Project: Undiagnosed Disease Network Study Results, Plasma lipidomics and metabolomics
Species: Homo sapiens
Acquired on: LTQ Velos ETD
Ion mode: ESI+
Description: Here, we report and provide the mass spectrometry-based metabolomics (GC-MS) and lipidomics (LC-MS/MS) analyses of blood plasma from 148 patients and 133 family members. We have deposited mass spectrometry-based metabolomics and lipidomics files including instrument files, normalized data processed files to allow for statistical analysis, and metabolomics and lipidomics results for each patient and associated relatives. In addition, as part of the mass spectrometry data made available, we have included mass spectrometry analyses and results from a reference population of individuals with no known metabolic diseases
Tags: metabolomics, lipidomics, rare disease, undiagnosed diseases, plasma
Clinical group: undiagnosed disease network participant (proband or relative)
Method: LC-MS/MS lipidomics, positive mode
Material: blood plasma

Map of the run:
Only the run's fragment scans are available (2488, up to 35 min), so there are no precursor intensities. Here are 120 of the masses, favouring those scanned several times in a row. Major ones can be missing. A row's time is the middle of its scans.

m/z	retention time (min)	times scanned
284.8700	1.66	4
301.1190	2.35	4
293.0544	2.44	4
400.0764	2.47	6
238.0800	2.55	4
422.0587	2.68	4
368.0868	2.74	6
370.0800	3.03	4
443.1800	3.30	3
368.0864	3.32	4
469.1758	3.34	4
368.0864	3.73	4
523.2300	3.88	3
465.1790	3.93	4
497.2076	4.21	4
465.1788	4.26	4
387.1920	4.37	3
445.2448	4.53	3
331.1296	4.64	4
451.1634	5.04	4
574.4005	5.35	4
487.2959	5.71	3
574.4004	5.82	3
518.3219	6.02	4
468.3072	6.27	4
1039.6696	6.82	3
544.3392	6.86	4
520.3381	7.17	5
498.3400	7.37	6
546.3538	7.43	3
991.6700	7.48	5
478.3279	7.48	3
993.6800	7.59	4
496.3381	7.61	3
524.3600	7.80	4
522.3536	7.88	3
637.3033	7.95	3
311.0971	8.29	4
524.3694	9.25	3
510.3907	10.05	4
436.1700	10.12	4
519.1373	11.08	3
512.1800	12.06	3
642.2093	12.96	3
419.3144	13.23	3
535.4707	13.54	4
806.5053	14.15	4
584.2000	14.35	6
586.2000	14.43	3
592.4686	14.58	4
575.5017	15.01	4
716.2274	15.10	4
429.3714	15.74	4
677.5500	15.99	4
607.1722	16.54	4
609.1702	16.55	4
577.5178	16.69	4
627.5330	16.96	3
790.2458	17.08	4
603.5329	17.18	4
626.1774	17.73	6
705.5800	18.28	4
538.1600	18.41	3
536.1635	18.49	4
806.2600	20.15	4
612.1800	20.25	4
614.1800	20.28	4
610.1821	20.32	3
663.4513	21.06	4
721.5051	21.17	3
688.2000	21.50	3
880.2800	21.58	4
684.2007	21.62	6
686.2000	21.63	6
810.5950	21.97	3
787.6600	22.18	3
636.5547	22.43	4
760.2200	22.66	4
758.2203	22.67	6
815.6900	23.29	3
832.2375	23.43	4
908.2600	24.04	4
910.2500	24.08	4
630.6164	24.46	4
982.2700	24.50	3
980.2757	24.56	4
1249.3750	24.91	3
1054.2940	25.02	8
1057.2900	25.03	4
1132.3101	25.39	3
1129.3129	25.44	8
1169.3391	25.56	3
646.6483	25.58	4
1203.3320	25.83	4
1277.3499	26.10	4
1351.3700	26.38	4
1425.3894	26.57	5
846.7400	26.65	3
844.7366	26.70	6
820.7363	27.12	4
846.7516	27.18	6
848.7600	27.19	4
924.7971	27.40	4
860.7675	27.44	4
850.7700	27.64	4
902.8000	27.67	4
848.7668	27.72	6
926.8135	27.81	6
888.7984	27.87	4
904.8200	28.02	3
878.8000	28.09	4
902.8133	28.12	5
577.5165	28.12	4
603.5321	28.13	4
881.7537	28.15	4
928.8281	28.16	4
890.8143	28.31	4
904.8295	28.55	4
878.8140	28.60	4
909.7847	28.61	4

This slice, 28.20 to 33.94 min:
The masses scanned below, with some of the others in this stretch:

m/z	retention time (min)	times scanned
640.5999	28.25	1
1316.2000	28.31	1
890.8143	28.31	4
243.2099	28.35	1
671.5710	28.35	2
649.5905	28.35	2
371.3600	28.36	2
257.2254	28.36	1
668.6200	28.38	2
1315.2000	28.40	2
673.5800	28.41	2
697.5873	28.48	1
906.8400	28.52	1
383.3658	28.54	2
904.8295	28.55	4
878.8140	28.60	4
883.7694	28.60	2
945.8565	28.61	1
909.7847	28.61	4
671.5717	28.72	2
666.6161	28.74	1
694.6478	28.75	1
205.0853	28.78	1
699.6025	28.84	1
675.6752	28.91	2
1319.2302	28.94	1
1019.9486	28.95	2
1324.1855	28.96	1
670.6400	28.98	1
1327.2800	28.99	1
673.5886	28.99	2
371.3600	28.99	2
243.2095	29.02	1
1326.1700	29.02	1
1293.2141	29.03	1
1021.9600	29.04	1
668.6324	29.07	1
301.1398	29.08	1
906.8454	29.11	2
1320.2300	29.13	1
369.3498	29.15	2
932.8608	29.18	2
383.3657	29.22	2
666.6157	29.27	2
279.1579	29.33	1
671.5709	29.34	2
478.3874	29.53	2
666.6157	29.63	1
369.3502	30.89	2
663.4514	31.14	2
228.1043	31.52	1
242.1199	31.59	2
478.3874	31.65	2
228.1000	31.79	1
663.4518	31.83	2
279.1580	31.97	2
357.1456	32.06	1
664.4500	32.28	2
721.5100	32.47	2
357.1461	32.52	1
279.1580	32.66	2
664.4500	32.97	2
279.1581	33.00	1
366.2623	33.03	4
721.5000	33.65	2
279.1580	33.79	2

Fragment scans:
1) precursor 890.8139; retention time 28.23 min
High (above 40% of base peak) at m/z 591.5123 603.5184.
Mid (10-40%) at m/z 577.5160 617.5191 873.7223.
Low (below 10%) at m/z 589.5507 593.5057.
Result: The ion is C56H108NO6+. Much of the strong signal is not assigned to this ion.

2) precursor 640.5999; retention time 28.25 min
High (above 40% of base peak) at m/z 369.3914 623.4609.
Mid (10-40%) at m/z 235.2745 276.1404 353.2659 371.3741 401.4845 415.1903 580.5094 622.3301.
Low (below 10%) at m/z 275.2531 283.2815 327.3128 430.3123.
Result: Best ion formula, uncertain: C43H78NO2+. This scan alone may not settle the call. Much of the strong signal is not assigned to this ion.

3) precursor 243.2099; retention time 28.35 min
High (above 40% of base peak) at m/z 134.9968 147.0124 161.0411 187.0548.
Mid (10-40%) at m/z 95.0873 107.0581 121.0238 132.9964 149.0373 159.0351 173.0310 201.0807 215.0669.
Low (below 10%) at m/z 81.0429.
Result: The ion is C18H27+. This scan alone may not settle the call. Much of the strong signal is not assigned to this ion.

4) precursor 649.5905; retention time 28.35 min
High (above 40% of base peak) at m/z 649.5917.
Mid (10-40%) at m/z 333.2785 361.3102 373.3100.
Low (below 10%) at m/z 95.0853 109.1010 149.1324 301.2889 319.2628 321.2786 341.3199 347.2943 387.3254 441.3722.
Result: Best ion formula, uncertain: C45H77O2+. Confidence 0.77.
Peak formulas, by exact mass: 649.5917 C45H77O2+ (precursor); 441.3722 C30H49O2+; 387.3254 C26H43O2+; 373.3100 C25H41O2+; 361.3102 C24H41O2+; 347.2943 C23H39O2+; 341.3199 C25H41+; 333.2785 C22H37O2+; 321.2786 C21H37O2+; 319.2628 C21H35O2+; 301.2889 C22H37+; 149.1324 C11H17+; 109.1010 C8H13+; 95.0853 C7H11+

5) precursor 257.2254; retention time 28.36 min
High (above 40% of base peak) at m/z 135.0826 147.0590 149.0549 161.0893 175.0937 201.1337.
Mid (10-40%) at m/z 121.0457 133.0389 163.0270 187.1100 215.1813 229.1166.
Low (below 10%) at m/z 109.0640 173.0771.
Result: The ion is C19H29+. This scan alone may not settle the call. Much of the strong signal is not assigned to this ion.

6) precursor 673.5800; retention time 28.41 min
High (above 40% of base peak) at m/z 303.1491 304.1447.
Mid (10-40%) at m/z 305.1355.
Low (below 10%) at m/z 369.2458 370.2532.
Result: Best ion formula, uncertain: C45H76NaO2+. The selected precursor is its M+2 isotope peak.

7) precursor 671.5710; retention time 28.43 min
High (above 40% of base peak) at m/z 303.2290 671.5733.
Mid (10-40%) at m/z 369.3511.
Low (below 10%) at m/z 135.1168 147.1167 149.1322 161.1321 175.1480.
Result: Lipid CE 18:2 (C45H76O2, [M+Na]+), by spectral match. Double-bond position and branching are not determined.
Peak formulas, by exact mass: 671.5733 C45H76NaO2+ (precursor); 369.3511 C27H45+; 303.2290 C18H32NaO2+; 161.1321 C12H17+

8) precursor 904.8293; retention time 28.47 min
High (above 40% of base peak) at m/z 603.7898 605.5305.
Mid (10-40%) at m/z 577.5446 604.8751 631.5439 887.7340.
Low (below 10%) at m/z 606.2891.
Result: Best ion formula, uncertain: C57H110NO6+. Much of the strong signal is not assigned to this ion.

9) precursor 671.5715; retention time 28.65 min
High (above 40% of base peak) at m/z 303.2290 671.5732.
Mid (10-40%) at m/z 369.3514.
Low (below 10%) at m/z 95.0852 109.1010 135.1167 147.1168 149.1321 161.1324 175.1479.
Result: Tentatively the lipid CE 18:2 (C45H76O2, [M+Na]+). Confidence 0.58.
Peak formulas, by exact mass: 671.5732 C45H76NaO2+ (precursor); 369.3514 C27H45+; 303.2290 C18H32NaO2+; 161.1324 C12H17+; 147.1168 C11H15+

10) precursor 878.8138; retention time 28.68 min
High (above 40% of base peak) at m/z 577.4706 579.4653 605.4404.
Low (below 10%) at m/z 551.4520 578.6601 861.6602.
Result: Best ion formula, uncertain: C55H108NO6+. Much of the strong signal is not assigned to this ion.

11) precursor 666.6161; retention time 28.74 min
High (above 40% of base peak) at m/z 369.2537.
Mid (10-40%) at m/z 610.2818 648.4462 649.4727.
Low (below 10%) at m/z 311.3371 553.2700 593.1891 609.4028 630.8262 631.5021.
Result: Appears at about the same time as scan 9, and the two masses fit one molecule, C45H76O2, as [M+Na]+ there and [M+NH4]+ here. The ion is then C45H80NO2+.

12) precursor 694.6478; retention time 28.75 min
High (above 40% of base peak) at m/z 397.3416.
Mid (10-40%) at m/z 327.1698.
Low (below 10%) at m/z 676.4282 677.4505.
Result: Best ion formula, uncertain: C47H84NO2+. This scan alone may not settle the call. Much of the strong signal is not assigned to this ion.

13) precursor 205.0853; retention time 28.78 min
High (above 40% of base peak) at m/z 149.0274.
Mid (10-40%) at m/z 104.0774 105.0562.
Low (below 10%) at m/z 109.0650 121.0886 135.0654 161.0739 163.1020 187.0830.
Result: The ion is C12H13O3+. This scan alone may not settle the call. Much of the strong signal is not assigned to this ion.

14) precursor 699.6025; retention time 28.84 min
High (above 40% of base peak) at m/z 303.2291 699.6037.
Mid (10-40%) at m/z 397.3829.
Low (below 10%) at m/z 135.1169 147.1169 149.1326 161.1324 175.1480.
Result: [M+Na]+ of C47H80O2; probably SE 29:1/18:2, CCCCCC=CCC=CCCCCCCCC(=O)OC1CCC2(C)C(=CCC3C2CCC2(C)C(C(C)CCC(CC)C(C)C)CCC32)C1 or a near isomer. Confidence 0.79.
Peak formulas, by exact mass: 699.6037 C47H80NaO2+ (precursor); 397.3829 C29H49+; 303.2291 C18H32NaO2+; 161.1324 C12H17+; 147.1169 C11H15+

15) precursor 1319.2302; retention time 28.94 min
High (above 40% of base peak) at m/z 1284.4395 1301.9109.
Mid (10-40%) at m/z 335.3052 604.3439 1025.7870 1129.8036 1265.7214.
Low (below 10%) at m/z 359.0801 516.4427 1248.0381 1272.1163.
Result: The ion is C90H160NO4+. This ion alone may not settle the call. Much of the strong signal is not assigned to this ion.

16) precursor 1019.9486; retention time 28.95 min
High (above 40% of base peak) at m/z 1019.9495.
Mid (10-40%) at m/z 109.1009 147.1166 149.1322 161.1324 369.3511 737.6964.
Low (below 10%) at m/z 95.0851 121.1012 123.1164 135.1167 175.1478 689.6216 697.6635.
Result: Best ion formula, uncertain: C72H123O2+. This scan alone may not settle the call. Confidence 0.69.
Candidates for C72H122O2 [M+H]+, with the chance of each: CC(C)CCCC(C)C1CCC2C3CC=C4CC(CCCCCCCCC=CCCCCCCCC(=O)OC5CCC6(C)C(=CCC7C6CCC6(C)C(C(C)CCCC(C)C)CCC76)C5)CCC4(C)C3CCC12C: 0.25; none of these: 0.75
Peak formulas, by exact mass: 1019.9495 C72H123O2+ (precursor); 737.6964 C54H89+; 697.6635 C51H85+; 689.6216 C48H81O2+; 369.3511 C27H45+; 175.1478 C13H19+; 161.1324 C12H17+; 149.1322 C11H17+; 147.1166 C11H15+; 135.1167 C10H15+; 123.1164 C9H15+; 121.1012 C9H13+; 109.1009 C8H13+; 95.0851 C7H11+

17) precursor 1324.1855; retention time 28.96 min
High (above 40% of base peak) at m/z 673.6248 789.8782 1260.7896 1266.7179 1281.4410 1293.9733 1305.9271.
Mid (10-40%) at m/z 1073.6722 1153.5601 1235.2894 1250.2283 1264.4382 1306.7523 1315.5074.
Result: The ion is C90H156NaO4+. This ion alone may not settle the call.

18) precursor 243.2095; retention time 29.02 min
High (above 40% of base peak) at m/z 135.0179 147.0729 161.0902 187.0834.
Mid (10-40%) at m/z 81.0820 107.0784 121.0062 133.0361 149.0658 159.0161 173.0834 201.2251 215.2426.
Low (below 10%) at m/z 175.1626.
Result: The ion is C18H27+. This scan alone may not settle the call. Much of the strong signal is not assigned to this ion.

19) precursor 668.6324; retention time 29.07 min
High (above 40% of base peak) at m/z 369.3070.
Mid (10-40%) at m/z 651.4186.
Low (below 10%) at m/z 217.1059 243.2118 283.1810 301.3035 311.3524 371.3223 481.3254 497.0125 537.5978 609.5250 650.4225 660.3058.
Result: The ion is C45H82NO2+. This scan alone may not settle the call. Much of the strong signal is not assigned to this ion.

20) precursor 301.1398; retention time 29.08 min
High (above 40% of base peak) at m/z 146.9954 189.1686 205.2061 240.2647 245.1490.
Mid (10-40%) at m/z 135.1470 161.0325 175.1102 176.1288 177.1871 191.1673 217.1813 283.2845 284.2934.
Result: Best ion formula, uncertain: C16H22NaO4+.

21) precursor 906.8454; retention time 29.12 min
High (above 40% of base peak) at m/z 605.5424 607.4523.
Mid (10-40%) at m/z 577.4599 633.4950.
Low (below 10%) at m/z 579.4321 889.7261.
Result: The ion is C57H112NO6+. Much of the strong signal is not assigned to this ion.

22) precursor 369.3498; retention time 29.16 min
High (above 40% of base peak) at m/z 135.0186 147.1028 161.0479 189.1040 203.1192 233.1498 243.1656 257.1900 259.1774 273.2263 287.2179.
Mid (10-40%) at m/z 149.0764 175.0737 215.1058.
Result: The ion is C27H45+. This scan alone may not settle the call. Much of the strong signal is not assigned to this ion.

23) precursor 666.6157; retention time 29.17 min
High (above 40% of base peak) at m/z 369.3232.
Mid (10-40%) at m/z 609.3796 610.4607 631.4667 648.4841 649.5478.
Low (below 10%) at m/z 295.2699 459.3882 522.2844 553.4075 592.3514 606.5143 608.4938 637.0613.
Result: Best ion formula, uncertain: C45H80NO2+. This scan alone may not settle the call. Much of the strong signal is not assigned to this ion.

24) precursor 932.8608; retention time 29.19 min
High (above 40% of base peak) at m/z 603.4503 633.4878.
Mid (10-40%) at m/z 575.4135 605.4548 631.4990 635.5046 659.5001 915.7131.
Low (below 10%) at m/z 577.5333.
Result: Best ion formula, uncertain: C59H114NO6+. Much of the strong signal is not assigned to this ion.

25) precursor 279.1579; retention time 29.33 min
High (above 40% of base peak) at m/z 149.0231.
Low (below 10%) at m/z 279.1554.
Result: Ion C16H23O4+, likely [M+H]+ of C16H22O4; structure open. Confidence 0.77.
Candidates for C16H22O4 [M+H]+, with the chance of each: Dibutyl phthalate, CCCCOC(=O)c1ccccc1C(=O)OCCCC: 0.27; Diisobutyl phthalate, CC(C)COC(=O)c1ccccc1C(=O)OCC(C)C: 0.06; Octyl hydrogen phthalate, CCCCCCCCOC(=O)c1ccccc1C(=O)O: 0.06; none of these: 0.61
Peak formulas, by exact mass: 279.1554 C16H23O4+ (precursor); 149.0231 C8H5O3+

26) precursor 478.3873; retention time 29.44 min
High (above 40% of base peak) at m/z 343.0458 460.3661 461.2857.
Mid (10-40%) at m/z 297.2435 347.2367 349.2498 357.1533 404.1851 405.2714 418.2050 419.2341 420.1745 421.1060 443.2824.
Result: Best ion formula, uncertain: C29H52NO4+. Much of the strong signal is not assigned to this ion.

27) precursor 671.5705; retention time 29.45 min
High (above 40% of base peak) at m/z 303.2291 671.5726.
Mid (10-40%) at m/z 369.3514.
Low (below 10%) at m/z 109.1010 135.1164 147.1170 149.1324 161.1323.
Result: Tentatively the lipid CE 18:2 (C45H76O2, [M+Na]+). Confidence 0.58.
Peak formulas, by exact mass: 671.5726 C45H76NaO2+ (precursor); 369.3514 C27H45+; 303.2291 C18H32NaO2+; 161.1323 C12H17+; 147.1170 C11H15+

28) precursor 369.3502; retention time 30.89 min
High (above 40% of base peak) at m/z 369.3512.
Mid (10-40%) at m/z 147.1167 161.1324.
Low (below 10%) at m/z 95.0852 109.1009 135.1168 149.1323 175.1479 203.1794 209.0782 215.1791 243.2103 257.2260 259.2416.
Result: The ion is C27H45+. Confidence 1.00.
Peak formulas, by exact mass: 369.3512 C27H45+ (precursor); 259.2416 C19H31+; 257.2260 C19H29+; 243.2103 C18H27+; 215.1791 C16H23+; 203.1794 C15H23+; 175.1479 C13H19+; 161.1324 C12H17+; 149.1323 C11H17+; 147.1167 C11H15+; 135.1168 C10H15+; 109.1009 C8H13+; 95.0852 C7H11+

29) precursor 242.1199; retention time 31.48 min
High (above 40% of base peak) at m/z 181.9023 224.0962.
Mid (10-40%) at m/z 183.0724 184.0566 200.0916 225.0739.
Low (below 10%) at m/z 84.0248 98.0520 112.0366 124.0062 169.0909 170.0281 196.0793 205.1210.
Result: Best ion formula, uncertain: C12H20NO2S+. This scan alone may not settle the call. Much of the strong signal is not assigned to this ion.

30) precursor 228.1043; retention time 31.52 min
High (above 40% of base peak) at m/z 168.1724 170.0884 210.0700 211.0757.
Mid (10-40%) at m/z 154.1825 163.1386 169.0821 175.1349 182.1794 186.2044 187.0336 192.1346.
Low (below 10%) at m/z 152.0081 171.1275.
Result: Best ion formula, uncertain: C11H18NO2S+. Much of the strong signal is not assigned to this ion.

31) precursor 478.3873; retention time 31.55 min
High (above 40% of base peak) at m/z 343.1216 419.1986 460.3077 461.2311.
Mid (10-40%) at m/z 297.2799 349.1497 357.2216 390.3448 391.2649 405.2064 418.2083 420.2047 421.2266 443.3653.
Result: Best ion formula, uncertain: C29H52NO4+. Much of the strong signal is not assigned to this ion.

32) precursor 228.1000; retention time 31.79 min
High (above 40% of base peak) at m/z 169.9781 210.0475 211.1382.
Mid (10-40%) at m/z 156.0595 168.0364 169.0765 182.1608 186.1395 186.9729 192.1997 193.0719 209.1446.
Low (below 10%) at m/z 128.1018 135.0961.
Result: Unknown.

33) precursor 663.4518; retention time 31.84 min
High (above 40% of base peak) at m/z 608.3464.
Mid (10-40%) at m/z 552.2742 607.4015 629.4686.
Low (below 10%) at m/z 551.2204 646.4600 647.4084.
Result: The ion is C42H64O4P+. This scan alone may not settle the call. Much of the strong signal is not assigned to this ion.

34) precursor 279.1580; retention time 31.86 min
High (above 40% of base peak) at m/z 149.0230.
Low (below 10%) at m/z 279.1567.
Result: Ion C16H23O4+, likely [M+H]+ of C16H22O4; structure open. Confidence 0.78.
Candidates for C16H22O4 [M+H]+, with the chance of each: Dibutyl phthalate, CCCCOC(=O)c1ccccc1C(=O)OCCCC: 0.27; Diisobutyl phthalate, CC(C)COC(=O)c1ccccc1C(=O)OCC(C)C: 0.07; Octyl hydrogen phthalate, CCCCCCCCOC(=O)c1ccccc1C(=O)O: 0.07; none of these: 0.59
Peak formulas, by exact mass: 279.1567 C16H23O4+ (precursor); 149.0230 C8H5O3+

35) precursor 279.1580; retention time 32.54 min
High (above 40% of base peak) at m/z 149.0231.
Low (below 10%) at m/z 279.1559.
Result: Ion C16H23O4+, likely [M+H]+ of C16H22O4; structure open. Confidence 0.95.
Candidates for C16H22O4 [M+H]+, with the chance of each: Dibutyl phthalate, CCCCOC(=O)c1ccccc1C(=O)OCCCC: 0.29; Octyl hydrogen phthalate, CCCCCCCCOC(=O)c1ccccc1C(=O)O: 0.06; Diisobutyl phthalate, CC(C)COC(=O)c1ccccc1C(=O)OCC(C)C: 0.06; none of these: 0.59
Peak formulas, by exact mass: 279.1559 C16H23O4+ (precursor); 149.0231 C8H5O3+

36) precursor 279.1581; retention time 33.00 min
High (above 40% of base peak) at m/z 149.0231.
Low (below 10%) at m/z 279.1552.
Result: Ion C16H23O4+, likely [M+H]+ of C16H22O4; structure open. Confidence 0.91.
Candidates for C16H22O4 [M+H]+, with the chance of each: Dibutyl phthalate, CCCCOC(=O)c1ccccc1C(=O)OCCCC: 0.29; Octyl hydrogen phthalate, CCCCCCCCOC(=O)c1ccccc1C(=O)O: 0.07; Diisobutyl phthalate, CC(C)COC(=O)c1ccccc1C(=O)OCC(C)C: 0.07; none of these: 0.57
Peak formulas, by exact mass: 149.0231 C8H5O3+

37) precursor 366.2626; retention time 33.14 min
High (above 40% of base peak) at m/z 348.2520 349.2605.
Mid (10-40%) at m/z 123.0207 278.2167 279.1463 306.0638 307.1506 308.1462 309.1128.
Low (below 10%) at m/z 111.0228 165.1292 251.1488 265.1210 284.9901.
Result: The ion is C21H36NO4+. Confidence 0.96.
Peak formulas, by exact mass: 349.2605 C21H35NO3+•; 348.2520 C21H34NO3+ (loss of H2O)

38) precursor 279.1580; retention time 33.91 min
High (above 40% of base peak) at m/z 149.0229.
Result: Ion C16H23O4+, likely [M+H]+ of C16H22O4; structure open. Confidence 0.95. Likely class: Benzene and substituted derivatives.
Candidates for C16H22O4 [M+H]+, with the chance of each: Dibutyl phthalate, CCCCOC(=O)c1ccccc1C(=O)OCCCC: 0.29; Diisobutyl phthalate, CC(C)COC(=O)c1ccccc1C(=O)OCC(C)C: 0.07; Octyl hydrogen phthalate, CCCCCCCCOC(=O)c1ccccc1C(=O)O: 0.07; none of these: 0.57
Peak formulas, by exact mass: 149.0229 C8H5O3+

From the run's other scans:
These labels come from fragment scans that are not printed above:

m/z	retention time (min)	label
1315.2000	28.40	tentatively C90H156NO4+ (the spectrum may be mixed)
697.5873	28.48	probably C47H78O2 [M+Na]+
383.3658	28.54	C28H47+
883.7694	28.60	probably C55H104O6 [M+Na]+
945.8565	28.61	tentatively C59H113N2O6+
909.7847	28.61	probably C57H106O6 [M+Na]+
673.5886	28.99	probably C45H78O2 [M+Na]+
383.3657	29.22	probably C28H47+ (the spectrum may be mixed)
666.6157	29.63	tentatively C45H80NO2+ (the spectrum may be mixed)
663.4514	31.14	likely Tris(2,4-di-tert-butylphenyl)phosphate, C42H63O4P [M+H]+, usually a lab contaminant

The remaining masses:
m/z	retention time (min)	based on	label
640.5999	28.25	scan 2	tentatively C43H78NO2+ (the spectrum may be mixed)
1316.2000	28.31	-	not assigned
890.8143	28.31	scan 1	probably C56H108NO6+ (the spectrum may be mixed)
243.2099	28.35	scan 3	probably C18H27+ (the spectrum may be mixed)
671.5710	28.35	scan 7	putatively CE 18:2, C45H76O2 [M+Na]+
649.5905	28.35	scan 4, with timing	probably [M+H]+ of the molecule that gives 671.5710 (putatively CE 18:2)
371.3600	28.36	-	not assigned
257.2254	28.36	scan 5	probably C19H29+ (the spectrum may be mixed)
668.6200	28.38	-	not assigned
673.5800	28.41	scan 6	perhaps an isotope peak of C45H76NaO2+
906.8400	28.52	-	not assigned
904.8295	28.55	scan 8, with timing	probably [M+NH4]+ of the molecule that gives 909.7847 (C57H106O6)
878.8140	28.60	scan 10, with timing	probably [M+NH4]+ of the molecule that gives 883.7694 (C55H104O6)
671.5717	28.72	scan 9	tentatively CE 18:2, C45H76O2 [M+Na]+
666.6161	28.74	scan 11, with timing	probably [M+NH4]+ of the molecule that gives 671.5717 (tentatively CE 18:2)
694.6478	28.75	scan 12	tentatively C47H84NO2+ (the spectrum may be mixed)
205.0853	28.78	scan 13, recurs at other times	probably C12H13O3+ (the spectrum may be mixed) (perhaps background, or a peak's tail)
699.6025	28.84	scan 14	likely SE 29:1/18:2 or an isomer, C47H80O2 [M+Na]+
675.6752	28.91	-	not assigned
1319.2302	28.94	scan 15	probably C90H160NO4+ (the spectrum may be mixed)
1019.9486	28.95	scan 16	tentatively C72H123O2+
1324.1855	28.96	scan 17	probably C90H156NaO4+
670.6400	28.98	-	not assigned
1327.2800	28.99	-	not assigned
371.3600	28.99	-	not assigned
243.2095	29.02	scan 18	probably C18H27+ (the spectrum may be mixed)
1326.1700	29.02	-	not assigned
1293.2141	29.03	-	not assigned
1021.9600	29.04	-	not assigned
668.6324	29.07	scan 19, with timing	probably [M+NH4]+ of the molecule that gives 673.5886 (C45H78O2)
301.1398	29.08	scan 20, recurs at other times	tentatively C16H22NaO4+ (perhaps background, or a peak's tail)
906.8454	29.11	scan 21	probably C57H112NO6+ (the spectrum may be mixed)
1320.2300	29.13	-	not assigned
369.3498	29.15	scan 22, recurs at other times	probably C27H45+ (the spectrum may be mixed) (perhaps background, or a peak's tail)
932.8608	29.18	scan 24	tentatively C59H114NO6+ (the spectrum may be mixed)
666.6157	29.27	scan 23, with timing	probably [M+NH4]+ of the molecule that gives 671.5709 (tentatively CE 18:2)
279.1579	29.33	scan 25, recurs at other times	probably C16H22O4 [M+H]+ (perhaps background, or a peak's tail)
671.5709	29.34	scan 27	tentatively CE 18:2, C45H76O2 [M+Na]+
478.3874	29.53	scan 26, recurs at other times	tentatively C29H52NO4+ (the spectrum may be mixed) (perhaps background, or a peak's tail)
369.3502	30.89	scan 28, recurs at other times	C27H45+ (perhaps background, or a peak's tail)
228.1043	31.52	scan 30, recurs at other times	tentatively C11H18NO2S+ (the spectrum may be mixed) (perhaps background, or a peak's tail)
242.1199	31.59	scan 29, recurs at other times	tentatively C12H20NO2S+ (the spectrum may be mixed) (perhaps background, or a peak's tail)
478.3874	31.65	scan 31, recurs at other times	tentatively C29H52NO4+ (the spectrum may be mixed) (perhaps background, or a peak's tail)
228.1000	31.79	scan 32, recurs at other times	not assigned (perhaps background, or a peak's tail)
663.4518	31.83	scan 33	probably C42H64O4P+ (the spectrum may be mixed)
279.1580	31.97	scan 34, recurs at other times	probably C16H22O4 [M+H]+ (perhaps background, or a peak's tail)
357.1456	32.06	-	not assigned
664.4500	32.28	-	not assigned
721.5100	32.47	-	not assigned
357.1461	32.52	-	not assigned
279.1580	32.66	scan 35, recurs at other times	probably C16H22O4 [M+H]+ (perhaps background, or a peak's tail)
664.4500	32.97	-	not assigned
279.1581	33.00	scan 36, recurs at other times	probably C16H22O4 [M+H]+ (perhaps background, or a peak's tail)
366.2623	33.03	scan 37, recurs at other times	C21H36NO4+ (perhaps background, or a peak's tail)
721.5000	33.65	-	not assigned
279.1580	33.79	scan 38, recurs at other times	probably C16H22O4 [M+H]+ (perhaps background, or a peak's tail)

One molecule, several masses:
- At 28.35 min, 2 masses probably come from one molecule, putatively CE 18:2 (C45H76O2): 671.5710 [M+Na]+ and 649.5905 [M+H]+.
- At 28.60 min, 2 masses probably come from one molecule, C55H104O6: 883.7694 [M+Na]+ and 878.8140 [M+NH4]+.
- At 28.61 min, 2 masses probably come from one molecule, C57H106O6: 909.7847 [M+Na]+ and 904.8295 [M+NH4]+.
- At 28.72 min, 2 masses probably come from one molecule, tentatively CE 18:2 (C45H76O2): 671.5717 [M+Na]+ and 666.6161 [M+NH4]+.
- At 28.99 min, 2 masses probably come from one molecule, C45H78O2: 673.5886 [M+Na]+ and 668.6324 [M+NH4]+.
- At 29.34 min, 2 masses probably come from one molecule, tentatively CE 18:2 (C45H76O2): 671.5709 [M+Na]+ and 666.6157 [M+NH4]+.